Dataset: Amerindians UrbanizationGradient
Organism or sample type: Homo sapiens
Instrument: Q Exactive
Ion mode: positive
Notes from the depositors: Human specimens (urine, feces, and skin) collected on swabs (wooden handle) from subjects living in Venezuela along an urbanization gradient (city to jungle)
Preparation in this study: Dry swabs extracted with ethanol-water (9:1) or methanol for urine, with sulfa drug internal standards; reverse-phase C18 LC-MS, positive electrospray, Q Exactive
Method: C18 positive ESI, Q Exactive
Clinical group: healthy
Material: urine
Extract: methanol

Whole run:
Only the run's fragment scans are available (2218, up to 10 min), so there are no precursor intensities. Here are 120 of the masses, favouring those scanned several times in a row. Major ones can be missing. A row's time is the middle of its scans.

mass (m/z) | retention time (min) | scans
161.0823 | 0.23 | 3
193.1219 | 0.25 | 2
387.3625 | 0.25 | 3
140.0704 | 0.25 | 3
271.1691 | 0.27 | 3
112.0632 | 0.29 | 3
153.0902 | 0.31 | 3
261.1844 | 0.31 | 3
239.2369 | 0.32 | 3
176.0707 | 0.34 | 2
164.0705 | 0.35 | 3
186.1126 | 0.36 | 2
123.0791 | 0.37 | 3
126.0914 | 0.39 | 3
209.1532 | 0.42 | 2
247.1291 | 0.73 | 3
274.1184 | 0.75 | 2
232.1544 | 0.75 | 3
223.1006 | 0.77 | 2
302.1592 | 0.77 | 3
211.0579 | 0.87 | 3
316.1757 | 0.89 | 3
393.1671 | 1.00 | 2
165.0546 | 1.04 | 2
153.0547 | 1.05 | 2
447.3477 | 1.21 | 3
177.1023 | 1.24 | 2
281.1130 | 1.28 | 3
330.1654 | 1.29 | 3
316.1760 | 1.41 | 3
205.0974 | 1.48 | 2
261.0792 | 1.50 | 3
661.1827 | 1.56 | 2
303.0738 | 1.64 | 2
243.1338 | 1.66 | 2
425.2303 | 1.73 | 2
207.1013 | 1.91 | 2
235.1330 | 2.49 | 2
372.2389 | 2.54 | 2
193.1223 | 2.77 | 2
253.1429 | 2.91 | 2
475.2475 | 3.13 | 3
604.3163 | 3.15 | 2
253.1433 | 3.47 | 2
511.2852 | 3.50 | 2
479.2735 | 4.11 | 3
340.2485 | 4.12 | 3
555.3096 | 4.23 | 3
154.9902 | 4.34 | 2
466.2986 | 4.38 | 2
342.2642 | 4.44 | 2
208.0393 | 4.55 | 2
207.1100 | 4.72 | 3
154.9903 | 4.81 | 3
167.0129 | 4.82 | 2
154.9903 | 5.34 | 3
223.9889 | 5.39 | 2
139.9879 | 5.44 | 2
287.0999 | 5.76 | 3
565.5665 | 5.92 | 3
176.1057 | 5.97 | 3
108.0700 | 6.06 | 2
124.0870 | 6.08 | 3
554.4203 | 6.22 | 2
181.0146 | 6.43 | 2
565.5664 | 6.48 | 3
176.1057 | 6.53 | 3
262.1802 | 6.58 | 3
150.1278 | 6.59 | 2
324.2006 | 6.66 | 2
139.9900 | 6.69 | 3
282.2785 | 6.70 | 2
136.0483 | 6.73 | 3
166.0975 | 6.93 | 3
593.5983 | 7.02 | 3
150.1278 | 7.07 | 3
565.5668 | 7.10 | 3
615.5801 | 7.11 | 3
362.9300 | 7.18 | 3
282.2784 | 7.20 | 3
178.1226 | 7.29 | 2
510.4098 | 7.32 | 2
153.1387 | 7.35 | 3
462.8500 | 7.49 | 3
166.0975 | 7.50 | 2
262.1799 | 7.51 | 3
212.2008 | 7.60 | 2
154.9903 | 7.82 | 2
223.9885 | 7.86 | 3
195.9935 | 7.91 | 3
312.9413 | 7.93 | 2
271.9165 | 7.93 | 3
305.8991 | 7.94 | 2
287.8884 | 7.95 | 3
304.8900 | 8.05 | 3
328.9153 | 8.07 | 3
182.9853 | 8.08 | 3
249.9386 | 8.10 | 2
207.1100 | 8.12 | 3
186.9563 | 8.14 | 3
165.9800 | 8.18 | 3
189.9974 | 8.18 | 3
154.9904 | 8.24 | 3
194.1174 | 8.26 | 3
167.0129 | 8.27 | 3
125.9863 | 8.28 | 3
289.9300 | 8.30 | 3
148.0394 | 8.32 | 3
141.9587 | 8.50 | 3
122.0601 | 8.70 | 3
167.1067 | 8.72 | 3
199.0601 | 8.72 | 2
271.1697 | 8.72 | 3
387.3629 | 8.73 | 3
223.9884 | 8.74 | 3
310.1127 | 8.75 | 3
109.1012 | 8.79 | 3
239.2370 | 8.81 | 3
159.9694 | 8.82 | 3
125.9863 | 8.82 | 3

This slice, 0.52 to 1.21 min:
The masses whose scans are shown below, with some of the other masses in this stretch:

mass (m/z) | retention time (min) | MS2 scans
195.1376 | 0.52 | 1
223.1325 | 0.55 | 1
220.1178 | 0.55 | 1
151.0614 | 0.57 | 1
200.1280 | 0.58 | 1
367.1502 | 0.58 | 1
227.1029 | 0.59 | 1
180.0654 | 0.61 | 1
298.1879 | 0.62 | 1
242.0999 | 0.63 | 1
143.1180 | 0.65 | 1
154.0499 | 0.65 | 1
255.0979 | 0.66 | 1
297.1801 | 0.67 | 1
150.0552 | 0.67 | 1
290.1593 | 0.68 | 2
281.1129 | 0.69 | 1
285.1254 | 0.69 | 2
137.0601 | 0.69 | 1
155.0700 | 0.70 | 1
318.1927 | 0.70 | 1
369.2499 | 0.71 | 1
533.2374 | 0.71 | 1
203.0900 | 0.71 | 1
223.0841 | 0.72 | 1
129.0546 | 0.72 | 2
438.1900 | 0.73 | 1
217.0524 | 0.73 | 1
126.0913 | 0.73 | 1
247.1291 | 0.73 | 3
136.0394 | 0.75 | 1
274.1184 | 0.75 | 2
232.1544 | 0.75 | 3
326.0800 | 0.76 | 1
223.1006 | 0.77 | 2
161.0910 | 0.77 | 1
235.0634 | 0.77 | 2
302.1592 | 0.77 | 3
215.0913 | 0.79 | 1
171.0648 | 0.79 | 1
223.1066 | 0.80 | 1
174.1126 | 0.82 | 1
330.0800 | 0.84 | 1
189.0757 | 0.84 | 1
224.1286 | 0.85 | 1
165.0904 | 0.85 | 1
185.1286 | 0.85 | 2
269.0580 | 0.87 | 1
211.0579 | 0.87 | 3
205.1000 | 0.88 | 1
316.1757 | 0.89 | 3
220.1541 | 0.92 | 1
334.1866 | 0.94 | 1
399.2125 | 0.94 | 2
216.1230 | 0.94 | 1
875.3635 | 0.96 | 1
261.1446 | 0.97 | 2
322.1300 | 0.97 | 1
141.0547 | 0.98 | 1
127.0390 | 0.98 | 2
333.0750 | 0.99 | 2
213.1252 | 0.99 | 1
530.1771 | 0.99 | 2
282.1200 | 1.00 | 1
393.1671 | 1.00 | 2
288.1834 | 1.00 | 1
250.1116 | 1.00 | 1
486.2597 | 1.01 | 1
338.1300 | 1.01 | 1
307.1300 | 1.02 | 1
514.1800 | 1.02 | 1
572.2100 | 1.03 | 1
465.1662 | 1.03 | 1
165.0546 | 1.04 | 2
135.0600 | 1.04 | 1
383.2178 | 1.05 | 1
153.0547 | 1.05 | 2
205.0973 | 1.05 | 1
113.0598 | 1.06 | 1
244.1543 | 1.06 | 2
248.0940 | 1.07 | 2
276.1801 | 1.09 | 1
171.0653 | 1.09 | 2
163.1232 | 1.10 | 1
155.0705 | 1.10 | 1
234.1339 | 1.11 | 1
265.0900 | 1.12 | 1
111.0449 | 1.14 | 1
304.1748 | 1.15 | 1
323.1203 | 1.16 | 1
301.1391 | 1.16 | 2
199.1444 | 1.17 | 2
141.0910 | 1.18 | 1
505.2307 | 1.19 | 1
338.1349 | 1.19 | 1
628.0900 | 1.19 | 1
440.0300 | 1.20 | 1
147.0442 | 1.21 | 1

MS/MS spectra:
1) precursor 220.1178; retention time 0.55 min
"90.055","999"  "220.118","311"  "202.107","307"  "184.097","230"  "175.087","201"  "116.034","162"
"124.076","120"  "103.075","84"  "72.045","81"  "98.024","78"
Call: Level 2: pantothenic acid | C9H17NO5 | [M+H]+ | CC(C)(CO)C(O)C(=O)NCCC(=O)O. Belongs to Organic oxygen compounds / Organooxygen compounds.
Annotated peaks:
  220.118 precursor
  202.107 C9H16NO4+ (H2O lost)
  184.097 C9H14NO3+ (2 H2O lost)
  124.076 C7H10NO+
  116.034 C4H6NO3+ (*C(=O)NCCC(=O)O)
  103.075 C5H11O2+ (*C(O)C(C)(C)CO)
  98.024 C4H4NO2+
  90.055 C3H8NO2+
  72.045 C3H6NO+

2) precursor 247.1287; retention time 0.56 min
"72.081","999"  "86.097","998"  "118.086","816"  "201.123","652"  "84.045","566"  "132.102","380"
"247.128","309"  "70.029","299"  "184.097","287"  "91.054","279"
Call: The ion is C10H19N2O5+. Likely class: Carboxylic acids and derivatives.
Annotated peaks:
  247.128 precursor
  201.123 C9H17N2O3+ (CH2O2 lost)
  184.097 C9H14NO3+ (CH5NO2 lost)
  132.102 C6H14NO2+
  118.086 C5H12NO2+
  91.054 C7H7+
  86.097 C5H12N+
  84.045 C4H6NO+
  72.081 C4H10N+
  70.029 C3H4NO+

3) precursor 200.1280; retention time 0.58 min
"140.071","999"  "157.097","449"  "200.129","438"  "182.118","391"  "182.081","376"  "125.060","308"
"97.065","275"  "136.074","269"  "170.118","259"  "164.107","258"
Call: The ion is C10H18NO3+.
Annotated peaks:
  200.129 precursor
  182.118 C10H16NO2+ (H2O lost)
  170.118 C9H16NO2+ (CH2O lost)
  164.107 C10H14NO+ (2 H2O lost)
  140.071 C7H10NO2+ (C3H8O lost)
  125.060 C7H9O2+ (C3H9NO lost)
  97.065 C6H9O+

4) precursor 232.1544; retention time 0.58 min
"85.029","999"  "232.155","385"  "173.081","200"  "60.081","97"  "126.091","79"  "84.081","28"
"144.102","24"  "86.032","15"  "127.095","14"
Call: Level 3: CAR 4:0 | C11H21NO4 | [M+H]+.
Annotated peaks:
  232.155 precursor
  173.081 C8H13O4+ (C3H9N lost)
  126.091 C7H12NO+
  85.029 C4H5O2+
  60.081 C3H10N+

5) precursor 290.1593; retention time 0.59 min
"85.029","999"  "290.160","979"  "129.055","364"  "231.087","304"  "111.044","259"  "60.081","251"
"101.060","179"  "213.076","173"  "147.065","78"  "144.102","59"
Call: [M+H]+ of CAR 6:1;O2, C13H23NO6; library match, given at the level the spectrum supports. (acylcarnitine).
Annotated peaks:
  290.160 precursor
  231.087 C10H15O6+ (C3H9N lost)
  213.076 C10H13O5+
  144.102 C7H14NO2+
  129.055 C6H9O3+
  111.044 C6H7O2+
  101.060 C5H9O2+
  85.029 C4H5O2+
  60.081 C3H10N+

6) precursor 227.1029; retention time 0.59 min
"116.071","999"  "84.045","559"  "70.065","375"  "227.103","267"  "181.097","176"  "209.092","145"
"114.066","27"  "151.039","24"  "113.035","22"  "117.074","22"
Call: Neutral formula C10H14N2O4 ([M+H]+); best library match PyroGlu-Pro, SMILES O=C1CCC(C(=O)N2CCCC2C(=O)O)N1. (Organic acids and derivatives / Carboxylic acids and derivatives).
Annotated peaks:
  227.103 precursor
  209.092 C10H13N2O3+ (H2O lost)
  181.097 C9H13N2O2+ (CH2O2 lost)
  116.071 C5H10NO2+
  84.045 C4H6NO+ (*C1CCC(=O)N1)
  70.065 C4H8N+ pyrrolinium (proline/pyrrolidine immonium)

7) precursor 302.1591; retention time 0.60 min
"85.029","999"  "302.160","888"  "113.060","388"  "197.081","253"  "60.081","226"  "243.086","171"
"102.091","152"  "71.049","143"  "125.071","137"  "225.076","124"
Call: CAR 7:2;O2, C14H23NO6, [M+H]+; acylcarnitine by its class-specific fragments.
Annotated peaks:
  302.160 precursor
  243.086 C11H15O6+ (C3H9N lost)
  225.076 C11H13O5+
  197.081 C10H13O4+
  113.060 C6H9O2+
  102.091 C5H12NO+
  85.029 C4H5O2+
  71.049 C4H7O+
  60.081 C3H10N+

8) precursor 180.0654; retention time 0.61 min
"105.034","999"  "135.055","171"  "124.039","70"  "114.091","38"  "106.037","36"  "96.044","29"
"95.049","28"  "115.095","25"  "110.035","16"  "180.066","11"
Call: The ion is C9H10NO3+. Likely class: Benzene and substituted derivatives.
Annotated peaks:
  180.066 precursor
  124.039 C6H6NO2+ (C3H4O lost)
  105.034 C7H5O+ (C2H5NO2 lost)

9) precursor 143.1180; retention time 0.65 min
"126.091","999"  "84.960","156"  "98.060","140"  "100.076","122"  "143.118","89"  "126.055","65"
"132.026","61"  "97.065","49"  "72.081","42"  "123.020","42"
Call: The ion is C7H15N2O+.
Annotated peaks:
  143.118 precursor
  126.091 C7H12NO+ (NH3 lost)
  100.076 C5H10NO+ (C2H5N lost)
  98.060 C5H8NO+ (C2H7N lost)
  97.065 C6H9O+ (CH6N2 lost)
  72.081 C4H10N+ (C3H5NO lost)

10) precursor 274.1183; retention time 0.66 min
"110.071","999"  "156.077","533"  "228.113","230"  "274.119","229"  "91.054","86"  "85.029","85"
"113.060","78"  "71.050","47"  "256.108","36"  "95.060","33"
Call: C14H15N3O3, [M+H]+, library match (level 2). SMILES O=C(Cc1ccccc1)NC(Cc1cnc[nH]1)C(=O)O.
Annotated peaks:
  274.119 precursor
  256.108 C14H14N3O2+ (H2O lost)
  228.113 C13H14N3O+ (CH2O2 lost)
  156.077 C6H10N3O2+ (*NC(Cc1cnc[nH]1)C(=O)O)
  110.071 C5H8N3+ histidine immonium
  95.060 C5H7N2+
  91.054 C7H7+ benzyl/tropylium

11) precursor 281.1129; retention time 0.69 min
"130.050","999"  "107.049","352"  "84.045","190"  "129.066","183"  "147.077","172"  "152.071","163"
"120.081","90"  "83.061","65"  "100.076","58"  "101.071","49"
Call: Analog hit: FA 9:4 amide of glutamine | [M+H]+ | delta +1.9793 | +O -CH2. (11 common, 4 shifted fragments) Ion C13H17N2O5+, neutral C13H16N2O5. The link is tentative.
Annotated peaks:
  152.071 C8H10NO2+
  147.077 C5H11N2O3+
  130.050 C5H8NO3+
  129.066 C5H9N2O2+
  120.081 C8H10N+
  107.049 C7H7O+
  101.071 C4H9N2O+
  84.045 C4H6NO+
  83.061 C4H7N2+

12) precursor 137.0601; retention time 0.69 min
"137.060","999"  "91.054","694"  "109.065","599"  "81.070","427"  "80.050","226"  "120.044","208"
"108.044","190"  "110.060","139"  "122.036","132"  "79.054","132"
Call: The ion is C8H9O2+. May be an in-source fragment.
Annotated peaks:
  137.060 precursor
  122.036 C7H6O2+•
  109.065 C7H9O+ (CO lost)
  91.054 C7H7+ (CH2O2 lost)
  81.070 C6H9+ (C2O2 lost)
  79.054 C6H7+ (C2H2O2 lost)

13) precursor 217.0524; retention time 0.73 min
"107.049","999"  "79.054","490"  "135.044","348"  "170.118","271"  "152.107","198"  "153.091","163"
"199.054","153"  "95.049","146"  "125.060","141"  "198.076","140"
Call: Ion formula probably C9H13O4S+.
Annotated peaks:
  153.091 C9H13O2+ (O2S lost)
  135.044 C8H7O2+
  125.060 C7H9O2+ (C2H4O2S lost)
  107.049 C7H7O+
  95.049 C6H7O+
  79.054 C6H7+

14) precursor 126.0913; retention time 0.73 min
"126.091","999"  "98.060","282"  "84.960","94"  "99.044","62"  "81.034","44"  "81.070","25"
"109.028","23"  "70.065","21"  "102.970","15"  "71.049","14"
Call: The ion is C7H12NO+. May be an in-source fragment.
Annotated peaks:
  126.091 precursor
  98.060 C5H8NO+ (C2H4 lost)
  81.070 C6H9+ (CH3NO lost)
  81.034 C5H5O+ (C2H7N lost)
  71.049 C4H7O+ (C3H5N lost)
  70.065 C4H8N+ (C3H4O lost)

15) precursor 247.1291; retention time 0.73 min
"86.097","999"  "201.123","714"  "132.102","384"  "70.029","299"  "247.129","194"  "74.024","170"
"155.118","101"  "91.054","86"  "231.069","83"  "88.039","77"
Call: C10H19N2O5+; most likely C10H18N2O5 as [M+H]+. No structure assigned.
Ranked candidates for C10H18N2O5 [M+H]+:
  beta-Aspartylleucine, CC(C)CC(NC(=O)CC(N)C(=O)O)C(=O)O: 0.43
  Asp-Ile, CCC(C)C(NC(=O)C(N)CC(=O)O)C(=O)O: 0.03
  other: 0.54
Annotated peaks:
  247.129 precursor
  201.123 C9H17N2O3+ (CH2O2 lost)
  155.118 C8H15N2O+ (C2H4O4 lost)
  132.102 C6H14NO2+
  91.054 C7H7+
  88.039 C3H6NO2+
  86.097 C5H12N+
  74.024 C2H4NO2+
  70.029 C3H4NO+

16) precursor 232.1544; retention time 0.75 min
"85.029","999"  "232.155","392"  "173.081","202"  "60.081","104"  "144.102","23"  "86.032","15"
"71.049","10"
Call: CAR 4:0, C11H22NO4, [M]+ (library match). Branching and the place of the chain on the backbone are not determined. Belongs to acylcarnitine.
Annotated peaks:
  232.155 precursor
  173.081 C8H13O4+ (C3H9N lost)
  144.102 C7H14NO2+ (C4H8O2 lost)
  85.029 C4H5O2+
  71.049 C4H7O+
  60.081 C3H10N+

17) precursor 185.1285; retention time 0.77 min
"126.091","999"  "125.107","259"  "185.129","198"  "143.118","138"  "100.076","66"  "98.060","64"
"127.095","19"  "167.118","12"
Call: The ion is C9H17N2O2+. Likely class: Pyrrolidines.
Annotated peaks:
  185.129 precursor
  143.118 C7H15N2O+ (C2H2O lost)
  126.091 C7H12NO+ (C2H5NO lost)
  125.107 C7H13N2+ (C2H4O2 lost)
  100.076 C5H10NO+ (C4H7NO lost)
  98.060 C5H8NO+ (C4H9NO lost)

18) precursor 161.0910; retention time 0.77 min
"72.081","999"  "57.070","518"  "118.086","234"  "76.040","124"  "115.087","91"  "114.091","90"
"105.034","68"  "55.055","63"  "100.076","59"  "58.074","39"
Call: C6H13N2O3+; most likely C6H12N2O3 as [M+H]+. No structure assigned. Likely class: Carboxylic acids and derivatives.
Ranked candidates for C6H12N2O3 [M+H]+:
  N-carbamoyl-valine, CC(C)C(NC(N)=O)C(=O)O: 0.19
  other: 0.81
Annotated peaks:
  118.086 C5H12NO2+ (HNCO lost)
  115.087 C5H11N2O+ (CH2O2 lost)
  100.076 C5H10NO+ (CH3NO2 lost)
  76.040 C2H6NO2+ (C4H7NO lost)
  72.081 C4H10N+ (C2H3NO3 lost)
  57.070 C4H9+
  55.055 C4H7+

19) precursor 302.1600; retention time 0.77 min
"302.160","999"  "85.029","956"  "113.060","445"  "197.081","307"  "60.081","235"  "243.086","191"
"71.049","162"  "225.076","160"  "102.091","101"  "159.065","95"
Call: Level 3: CAR 7:2;O2 | C14H23NO6 | [M+H]+.
Annotated peaks:
  302.160 precursor
  243.086 C11H15O6+ (C3H9N lost)
  225.076 C11H13O5+
  197.081 C10H13O4+
  159.065 C7H11O4+
  113.060 C6H9O2+
  102.091 C5H12NO+
  85.029 C4H5O2+
  71.049 C4H7O+
  60.081 C3H10N+

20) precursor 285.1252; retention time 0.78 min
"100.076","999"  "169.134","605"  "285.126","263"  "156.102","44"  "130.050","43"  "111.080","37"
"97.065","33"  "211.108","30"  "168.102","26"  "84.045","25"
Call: C13H21N2O3S+; most likely C13H20N2O3S as [M+H]+. No structure assigned.
Ranked candidates for C13H20N2O3S [M+H]+:
  CC(=O)NCCCNCc1ccc(S(C)(=O)=O)cc1 (in silico): 0.16
  other: 0.84
Annotated peaks:
  285.126 precursor
  169.134 C9H17N2O+
  156.102 C8H14NO2+
  130.050 C5H8NO3+
  100.076 C5H10NO+

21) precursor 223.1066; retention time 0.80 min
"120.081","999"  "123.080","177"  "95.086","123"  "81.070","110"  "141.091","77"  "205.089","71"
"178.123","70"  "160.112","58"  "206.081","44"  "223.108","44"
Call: C11H15N2O3+; most likely C11H14N2O3 as [M+H]+. No structure assigned. Likely class: Carboxylic acids and derivatives.
Annotated peaks:
  223.108 precursor
  206.081 C11H12NO3+ (NH3 lost)
  141.091 C8H13O2+ (C3H2N2O lost)
  123.080 C8H11O+
  120.081 C8H10N+
  95.086 C7H11+
  81.070 C6H9+

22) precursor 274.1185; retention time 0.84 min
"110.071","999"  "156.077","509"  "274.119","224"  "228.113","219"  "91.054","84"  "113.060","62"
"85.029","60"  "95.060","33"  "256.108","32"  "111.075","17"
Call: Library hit: O=C(Cc1ccccc1)NC(Cc1cnc[nH]1)C(=O)O; C14H15N3O3; [M+H]+.
Annotated peaks:
  274.119 precursor
  256.108 C14H14N3O2+ (H2O lost)
  228.113 C13H14N3O+ (CH2O2 lost)
  156.077 C6H10N3O2+ (*NC(Cc1cnc[nH]1)C(=O)O)
  110.071 C5H8N3+ histidine immonium
  95.060 C5H7N2+
  91.054 C7H7+ benzyl/tropylium

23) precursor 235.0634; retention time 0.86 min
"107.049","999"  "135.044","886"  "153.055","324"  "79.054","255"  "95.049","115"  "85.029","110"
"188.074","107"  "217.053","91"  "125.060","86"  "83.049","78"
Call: Ion formula probably C9H15O5S+.
Annotated peaks:
  217.053 C9H13O4S+ (H2O lost)
  153.055 C8H9O3+
  135.044 C8H7O2+
  125.060 C7H9O2+
  107.049 C7H7O+
  95.049 C6H7O+
  85.029 C4H5O2+
  83.049 C5H7O+
  79.054 C6H7+

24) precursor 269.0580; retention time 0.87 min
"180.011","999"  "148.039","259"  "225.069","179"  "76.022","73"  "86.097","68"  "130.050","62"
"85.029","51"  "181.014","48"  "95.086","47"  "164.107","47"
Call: Neutral losses: CO2 to 225.069. Low-mass fragments fit 130.050 C5H8NO3+, 85.029 C4H5O2+. Formula candidates: C11H13N2O4S+ 0.17. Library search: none.

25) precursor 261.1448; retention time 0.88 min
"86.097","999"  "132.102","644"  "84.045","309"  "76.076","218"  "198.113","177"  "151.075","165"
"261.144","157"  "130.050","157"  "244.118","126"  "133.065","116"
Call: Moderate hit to gamma-Glutamylleucine, CC(C)CC(N=C(O)CCC(N)C(=O)O)C(=O)O; C11H20N2O5 as [M+H]+. The formula is firmer than the structure. Compound class: Carboxylic acids and derivatives.
Annotated peaks:
  261.144 precursor
  244.118 C11H18NO5+ (NH3 lost)
  198.113 C10H16NO3+ (CH5NO2 lost)
  132.102 C6H14NO2+
  130.050 C5H8NO3+
  86.097 C5H12N+
  84.045 C4H6NO+

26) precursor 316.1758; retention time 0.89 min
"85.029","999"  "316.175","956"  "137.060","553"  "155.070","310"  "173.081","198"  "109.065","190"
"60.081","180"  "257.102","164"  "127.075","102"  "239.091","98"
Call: Lipid: CAR 8:2;O2 (C15H25NO6, [M+H]+).
Annotated peaks:
  316.175 precursor
  257.102 C12H17O6+ (C3H9N lost)
  239.091 C12H15O5+
  173.081 C8H13O4+
  155.070 C8H11O3+
  137.060 C8H9O2+
  127.075 C7H11O2+
  109.065 C7H9O+
  85.029 C4H5O2+
  60.081 C3H10N+

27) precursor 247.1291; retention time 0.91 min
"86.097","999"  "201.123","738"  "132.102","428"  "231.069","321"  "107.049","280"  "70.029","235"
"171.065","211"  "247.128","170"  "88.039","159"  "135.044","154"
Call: C10H19N2O5+; most likely C10H18N2O5 as [M+H]+. No structure assigned.
Ranked candidates for C10H18N2O5 [M+H]+:
  beta-Aspartylleucine, CC(C)CC(NC(=O)CC(N)C(=O)O)C(=O)O: 0.43
  Asp-Ile, CCC(C)C(NC(=O)C(N)CC(=O)O)C(=O)O: 0.03
  other: 0.54
Annotated peaks:
  247.128 precursor
  201.123 C9H17N2O3+ (CH2O2 lost)
  171.065 C8H11O4+ (C2H8N2O lost)
  135.044 C8H7O2+
  132.102 C6H14NO2+
  107.049 C7H7O+
  88.039 C3H6NO2+
  86.097 C5H12N+
  70.029 C3H4NO+

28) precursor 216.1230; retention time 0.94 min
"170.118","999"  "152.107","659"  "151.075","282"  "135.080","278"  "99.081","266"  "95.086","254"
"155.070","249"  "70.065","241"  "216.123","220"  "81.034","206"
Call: C10H18NO4+; most likely C10H17NO4 as [M+H]+. No structure assigned.
Annotated peaks:
  216.123 precursor
  170.118 C9H16NO2+ (CH2O2 lost)
  155.070 C8H11O3+ (C2H7NO lost)
  152.107 C9H14NO+ (CH2O2 + H2O lost)
  151.075 C9H11O2+
  135.080 C9H11O+
  99.081 C6H11O+
  95.086 C7H11+
  81.034 C5H5O+
  70.065 C4H8N+

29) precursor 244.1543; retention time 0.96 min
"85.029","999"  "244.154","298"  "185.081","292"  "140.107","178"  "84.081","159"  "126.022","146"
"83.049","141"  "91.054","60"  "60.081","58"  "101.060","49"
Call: acylcarnitine; CAR 5:1; C12H21NO4; [M+H]+.
Annotated peaks:
  244.154 precursor
  185.081 C9H13O4+ (C3H9N lost)
  140.107 C8H14NO+
  101.060 C5H9O2+
  91.054 C7H7+
  85.029 C4H5O2+
  84.081 C5H10N+
  83.049 C5H7O+
  60.081 C3H10N+

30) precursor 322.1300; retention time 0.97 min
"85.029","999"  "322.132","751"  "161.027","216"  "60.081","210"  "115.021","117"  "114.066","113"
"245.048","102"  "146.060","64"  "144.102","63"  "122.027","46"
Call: C13H24NO6S+; most likely C13H23NO6S as [M+H]+. No structure assigned.
Annotated peaks:
  322.132 precursor
  245.048 C10H13O5S+
  161.027 C6H9O3S+
  146.060 C9H8NO+
  144.102 C7H14NO2+
  122.027 C3H8NO2S+
  115.021 C5H7OS+
  85.029 C4H5O2+
  60.081 C3H10N+

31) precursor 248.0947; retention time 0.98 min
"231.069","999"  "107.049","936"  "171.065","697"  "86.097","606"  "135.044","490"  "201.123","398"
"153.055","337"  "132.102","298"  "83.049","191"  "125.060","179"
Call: The ion is C10H18NO4S+.
Annotated peaks:
  231.069 C10H15O4S+ (NH3 lost)
  171.065 C8H11O4+ (C2H7NS lost)
  153.055 C8H9O3+
  135.044 C8H7O2+
  125.060 C7H9O2+
  107.049 C7H7O+
  83.049 C5H7O+

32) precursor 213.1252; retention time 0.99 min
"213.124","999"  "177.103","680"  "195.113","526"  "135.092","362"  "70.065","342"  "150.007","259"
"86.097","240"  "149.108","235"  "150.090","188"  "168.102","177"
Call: Low-mass fragments fit 149.108 C9H13N2+, 135.092 C8H11N2+, 86.097 C5H12N+, 70.065 C4H8N+. Often a marker: 86.097 (leucine or isoleucine immonium), 70.065 (proline immonium); isomers are possible. No formula scored well. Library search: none.

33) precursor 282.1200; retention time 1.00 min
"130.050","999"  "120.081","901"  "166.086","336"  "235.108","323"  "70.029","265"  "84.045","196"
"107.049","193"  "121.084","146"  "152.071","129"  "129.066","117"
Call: C11H16N5O4+; most likely C11H15N5O4 as [M+H]+. No structure assigned.
Annotated peaks:
  166.086 C9H12NO2+
  152.071 C8H10NO2+
  130.050 C5H8NO3+
  129.066 C5H9N2O2+
  120.081 C8H10N+
  107.049 C7H7O+
  84.045 C4H6NO+
  70.029 C3H4NO+

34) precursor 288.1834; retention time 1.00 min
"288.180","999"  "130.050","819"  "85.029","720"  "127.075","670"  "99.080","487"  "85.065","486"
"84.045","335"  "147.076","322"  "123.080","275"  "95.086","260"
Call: Low-mass fragments fit 95.086 C7H11+, 85.065 C5H9O+, 85.029 C4H5O2+, 84.045 C4H6NO+. Often a marker: 84.045 (glutamate or glutamine fragment); isomers are possible. No formula scored well. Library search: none.

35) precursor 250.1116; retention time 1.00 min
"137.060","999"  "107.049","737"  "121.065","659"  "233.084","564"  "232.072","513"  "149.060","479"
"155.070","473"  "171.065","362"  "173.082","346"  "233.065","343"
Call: Ion formula probably C10H20NO4S+. A better scan would help confirm this.
Annotated peaks:
  233.084 C10H17O4S+ (NH3 lost)
  173.082 C8H13O4+ (C2H7NS lost)
  171.065 C8H11O4+
  155.070 C8H11O3+
  149.060 C9H9O2+
  137.060 C8H9O2+
  121.065 C8H9O+
  107.049 C7H7O+

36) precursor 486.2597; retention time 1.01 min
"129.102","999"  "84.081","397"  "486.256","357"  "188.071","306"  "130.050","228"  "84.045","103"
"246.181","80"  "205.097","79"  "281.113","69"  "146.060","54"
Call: Low-mass fragments fit 130.050 C5H8NO3+, 84.081 C5H10N+, 84.045 C4H6NO+. Often a marker: 84.081 (lysine or pipecolate immonium); isomers are possible. Formula candidates: C26H36N3O6+ 0.21. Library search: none.

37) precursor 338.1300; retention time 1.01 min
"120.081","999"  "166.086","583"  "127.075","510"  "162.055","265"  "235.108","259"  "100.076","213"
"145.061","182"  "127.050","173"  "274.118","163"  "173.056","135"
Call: Low-mass fragments fit 173.056 C6H9N2O4+, 145.061 C5H9N2O3+, 127.050 C5H7N2O2+, 120.081 C8H10N+. Often a marker: 120.081 (phenylalanine immonium); isomers are possible. No formula scored well. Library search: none.

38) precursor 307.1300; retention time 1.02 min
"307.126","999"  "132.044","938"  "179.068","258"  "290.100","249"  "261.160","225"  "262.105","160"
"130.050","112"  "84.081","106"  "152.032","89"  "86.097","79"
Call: Low-mass fragments fit 130.050 C5H8NO3+, 86.097 C5H12N+, 84.081 C5H10N+. No formula scored well. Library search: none.

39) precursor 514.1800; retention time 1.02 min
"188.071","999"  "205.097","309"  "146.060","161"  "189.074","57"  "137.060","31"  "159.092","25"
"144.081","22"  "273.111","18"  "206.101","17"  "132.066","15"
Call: Formula candidates: C29H28N3O4S+ 0.09. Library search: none.

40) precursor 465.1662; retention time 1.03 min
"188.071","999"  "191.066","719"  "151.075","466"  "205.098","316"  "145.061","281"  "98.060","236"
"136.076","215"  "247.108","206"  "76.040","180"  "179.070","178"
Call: Low-mass fragments fit 145.061 C5H9N2O3+, 136.076 C8H10NO+, 98.060 C5H8NO+, 76.040 C2H6NO2+. Often a marker: 136.076 (tyrosine immonium); isomers are possible. Formula candidates: C25H25N2O7+ 0.26. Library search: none.

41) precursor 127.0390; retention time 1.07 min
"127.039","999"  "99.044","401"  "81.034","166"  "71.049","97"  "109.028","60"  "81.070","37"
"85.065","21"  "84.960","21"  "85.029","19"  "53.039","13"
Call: The ion is C6H7O3+.
Annotated peaks:
  127.039 precursor
  109.028 C6H5O2+ (H2O lost)
  99.044 C5H7O2+ (CO lost)
  85.029 C4H5O2+ (C2H2O lost)
  81.034 C5H5O+ (CH2O2 lost)
  71.049 C4H7O+ (C2O2 lost)

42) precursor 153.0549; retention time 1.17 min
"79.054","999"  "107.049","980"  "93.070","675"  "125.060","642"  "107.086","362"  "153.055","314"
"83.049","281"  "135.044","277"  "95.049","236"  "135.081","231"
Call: The ion is C8H9O3+.
Annotated peaks:
  153.055 precursor
  135.044 C8H7O2+ (H2O lost)
  125.060 C7H9O2+ (CO lost)
  107.049 C7H7O+ (CH2O2 lost)
  95.049 C6H7O+ (C2H2O2 lost)
  83.049 C5H7O+ (C3H2O2 lost)
  79.054 C6H7+ (C2H2O3 lost)

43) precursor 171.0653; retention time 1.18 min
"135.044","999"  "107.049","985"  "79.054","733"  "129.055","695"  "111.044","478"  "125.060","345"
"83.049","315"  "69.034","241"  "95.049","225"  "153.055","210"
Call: The ion is C8H11O4+.
Annotated peaks:
  153.055 C8H9O3+ (H2O lost)
  135.044 C8H7O2+ (2 H2O lost)
  129.055 C6H9O3+ (C2H2O lost)
  125.060 C7H9O2+ (CH2O2 lost)
  111.044 C6H7O2+ (C2H4O2 lost)
  107.049 C7H7O+ (CH2O2 + H2O lost)
  95.049 C6H7O+ (C2H4O3 lost)
  83.049 C5H7O+ (C3H4O3 lost)
  79.054 C6H7+ (C2H4O4 lost)
  69.034 C4H5O+

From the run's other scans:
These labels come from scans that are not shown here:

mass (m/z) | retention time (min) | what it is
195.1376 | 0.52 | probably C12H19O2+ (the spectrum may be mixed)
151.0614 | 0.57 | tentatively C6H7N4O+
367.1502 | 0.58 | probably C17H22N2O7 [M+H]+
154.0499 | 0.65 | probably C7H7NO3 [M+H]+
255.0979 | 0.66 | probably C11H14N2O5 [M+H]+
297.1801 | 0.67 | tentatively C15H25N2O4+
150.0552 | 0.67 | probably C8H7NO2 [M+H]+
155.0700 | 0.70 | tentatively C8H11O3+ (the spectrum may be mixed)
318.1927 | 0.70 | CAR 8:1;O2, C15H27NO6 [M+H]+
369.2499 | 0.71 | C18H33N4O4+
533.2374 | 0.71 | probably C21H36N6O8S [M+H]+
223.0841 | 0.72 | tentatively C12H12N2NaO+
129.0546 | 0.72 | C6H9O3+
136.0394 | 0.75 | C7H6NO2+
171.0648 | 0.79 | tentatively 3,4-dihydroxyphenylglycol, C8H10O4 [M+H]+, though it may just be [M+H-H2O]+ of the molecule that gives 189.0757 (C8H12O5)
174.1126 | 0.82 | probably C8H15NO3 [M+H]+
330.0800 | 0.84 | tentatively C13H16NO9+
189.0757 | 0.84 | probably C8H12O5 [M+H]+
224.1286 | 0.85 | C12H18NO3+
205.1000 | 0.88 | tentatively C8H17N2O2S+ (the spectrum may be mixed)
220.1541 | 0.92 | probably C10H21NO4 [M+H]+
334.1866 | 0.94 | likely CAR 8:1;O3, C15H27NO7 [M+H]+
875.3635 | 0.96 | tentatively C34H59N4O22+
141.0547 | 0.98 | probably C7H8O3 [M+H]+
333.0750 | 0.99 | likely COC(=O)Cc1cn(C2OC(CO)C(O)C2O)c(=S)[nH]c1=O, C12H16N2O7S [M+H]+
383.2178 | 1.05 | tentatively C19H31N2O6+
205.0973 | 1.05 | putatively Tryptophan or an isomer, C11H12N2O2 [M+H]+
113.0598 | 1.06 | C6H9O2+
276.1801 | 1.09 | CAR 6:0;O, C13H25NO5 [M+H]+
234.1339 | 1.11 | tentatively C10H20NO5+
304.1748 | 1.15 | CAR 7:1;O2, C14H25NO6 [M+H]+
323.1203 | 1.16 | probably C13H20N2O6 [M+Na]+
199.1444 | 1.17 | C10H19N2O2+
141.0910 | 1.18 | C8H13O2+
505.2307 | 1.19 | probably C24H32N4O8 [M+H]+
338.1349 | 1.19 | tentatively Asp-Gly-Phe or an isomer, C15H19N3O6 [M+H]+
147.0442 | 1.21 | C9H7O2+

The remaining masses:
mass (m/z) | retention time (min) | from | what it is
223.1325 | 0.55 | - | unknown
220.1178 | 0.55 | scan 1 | putatively pantothenic acid, C9H17NO5 [M+H]+
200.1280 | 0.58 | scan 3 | C10H18NO3+
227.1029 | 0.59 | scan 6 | putatively PyroGlu-Pro, C10H14N2O4 [M+H]+
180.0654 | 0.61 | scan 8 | C9H10NO3+
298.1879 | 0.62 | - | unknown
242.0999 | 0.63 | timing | probably [M+Na]+ of the molecule that gives 220.1178 (putatively pantothenic acid)
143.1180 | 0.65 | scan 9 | C7H15N2O+
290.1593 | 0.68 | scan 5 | putatively CAR 6:1;O2, C13H23NO6 [M+H]+
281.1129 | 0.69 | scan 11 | probably C13H16N2O5 [M+H]+
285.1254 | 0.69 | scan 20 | probably C13H20N2O3S [M+H]+
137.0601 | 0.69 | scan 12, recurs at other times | C8H9O2+ (perhaps background, or a peak's tail)
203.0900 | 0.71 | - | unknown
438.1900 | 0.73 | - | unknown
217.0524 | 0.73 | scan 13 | tentatively C9H13O4S+
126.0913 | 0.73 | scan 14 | C7H12NO+
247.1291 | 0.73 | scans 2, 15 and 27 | probably C10H18N2O5 [M+H]+
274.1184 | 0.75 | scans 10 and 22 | putatively O=C(Cc1ccccc1)NC(Cc1cnc[nH]1)C(=O)O, C14H15N3O3 [M+H]+
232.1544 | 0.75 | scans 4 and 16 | CAR 4:0, C11H21NO4 [M+H]+
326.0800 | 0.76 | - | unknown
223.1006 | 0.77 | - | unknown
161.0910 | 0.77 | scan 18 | probably C6H12N2O3 [M+H]+
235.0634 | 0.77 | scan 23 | tentatively C9H15O5S+
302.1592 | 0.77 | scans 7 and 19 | CAR 7:2;O2, C14H23NO6 [M+H]+
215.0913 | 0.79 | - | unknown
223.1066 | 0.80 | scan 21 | probably C11H14N2O3 [M+H]+
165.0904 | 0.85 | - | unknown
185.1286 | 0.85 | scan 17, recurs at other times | C9H17N2O2+ (perhaps background, or a peak's tail)
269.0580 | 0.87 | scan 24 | unknown
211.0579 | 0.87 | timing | probably [M+Na]+ of the molecule that gives 189.0757 (C8H12O5)
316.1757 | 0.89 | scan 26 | CAR 8:2;O2, C15H25NO6 [M+H]+
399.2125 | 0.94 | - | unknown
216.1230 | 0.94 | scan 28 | probably C10H17NO4 [M+H]+
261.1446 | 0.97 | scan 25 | tentatively gamma-Glutamylleucine or an isomer, C11H20N2O5 [M+H]+
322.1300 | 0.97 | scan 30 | probably C13H23NO6S [M+H]+
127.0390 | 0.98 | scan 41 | C6H7O3+
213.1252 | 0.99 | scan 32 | unknown
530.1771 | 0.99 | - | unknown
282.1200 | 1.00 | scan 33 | probably C11H15N5O4 [M+H]+
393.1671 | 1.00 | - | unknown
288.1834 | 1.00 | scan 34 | unknown
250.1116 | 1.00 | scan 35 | tentatively C10H20NO4S+
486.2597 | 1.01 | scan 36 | unknown
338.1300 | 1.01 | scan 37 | unknown
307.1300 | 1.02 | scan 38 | unknown
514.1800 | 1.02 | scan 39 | unknown
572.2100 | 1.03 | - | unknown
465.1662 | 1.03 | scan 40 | unknown
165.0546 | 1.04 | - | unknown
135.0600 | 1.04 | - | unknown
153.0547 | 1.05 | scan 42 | C8H9O3+
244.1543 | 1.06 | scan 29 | CAR 5:1, C12H21NO4 [M+H]+
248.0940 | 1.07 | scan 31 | C10H18NO4S+
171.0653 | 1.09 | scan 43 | C8H11O4+
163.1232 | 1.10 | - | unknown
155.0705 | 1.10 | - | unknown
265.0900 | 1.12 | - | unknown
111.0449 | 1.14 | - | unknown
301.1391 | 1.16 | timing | probably [M+H]+ of the molecule that gives 323.1203 (C13H20N2O6)
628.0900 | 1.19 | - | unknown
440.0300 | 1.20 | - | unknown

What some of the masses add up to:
- At 0.55 min, 2 masses probably come from one molecule, putatively pantothenic acid (C9H17NO5): 220.1178 [M+H]+ and 242.0999 [M+Na]+.
- At 0.84 min, 2 masses probably come from one molecule, C8H12O5: 189.0757 [M+H]+ and 211.0579 [M+Na]+.
- At 1.16 min, 2 masses probably come from one molecule, C13H20N2O6: 323.1203 [M+Na]+ and 301.1391 [M+H]+.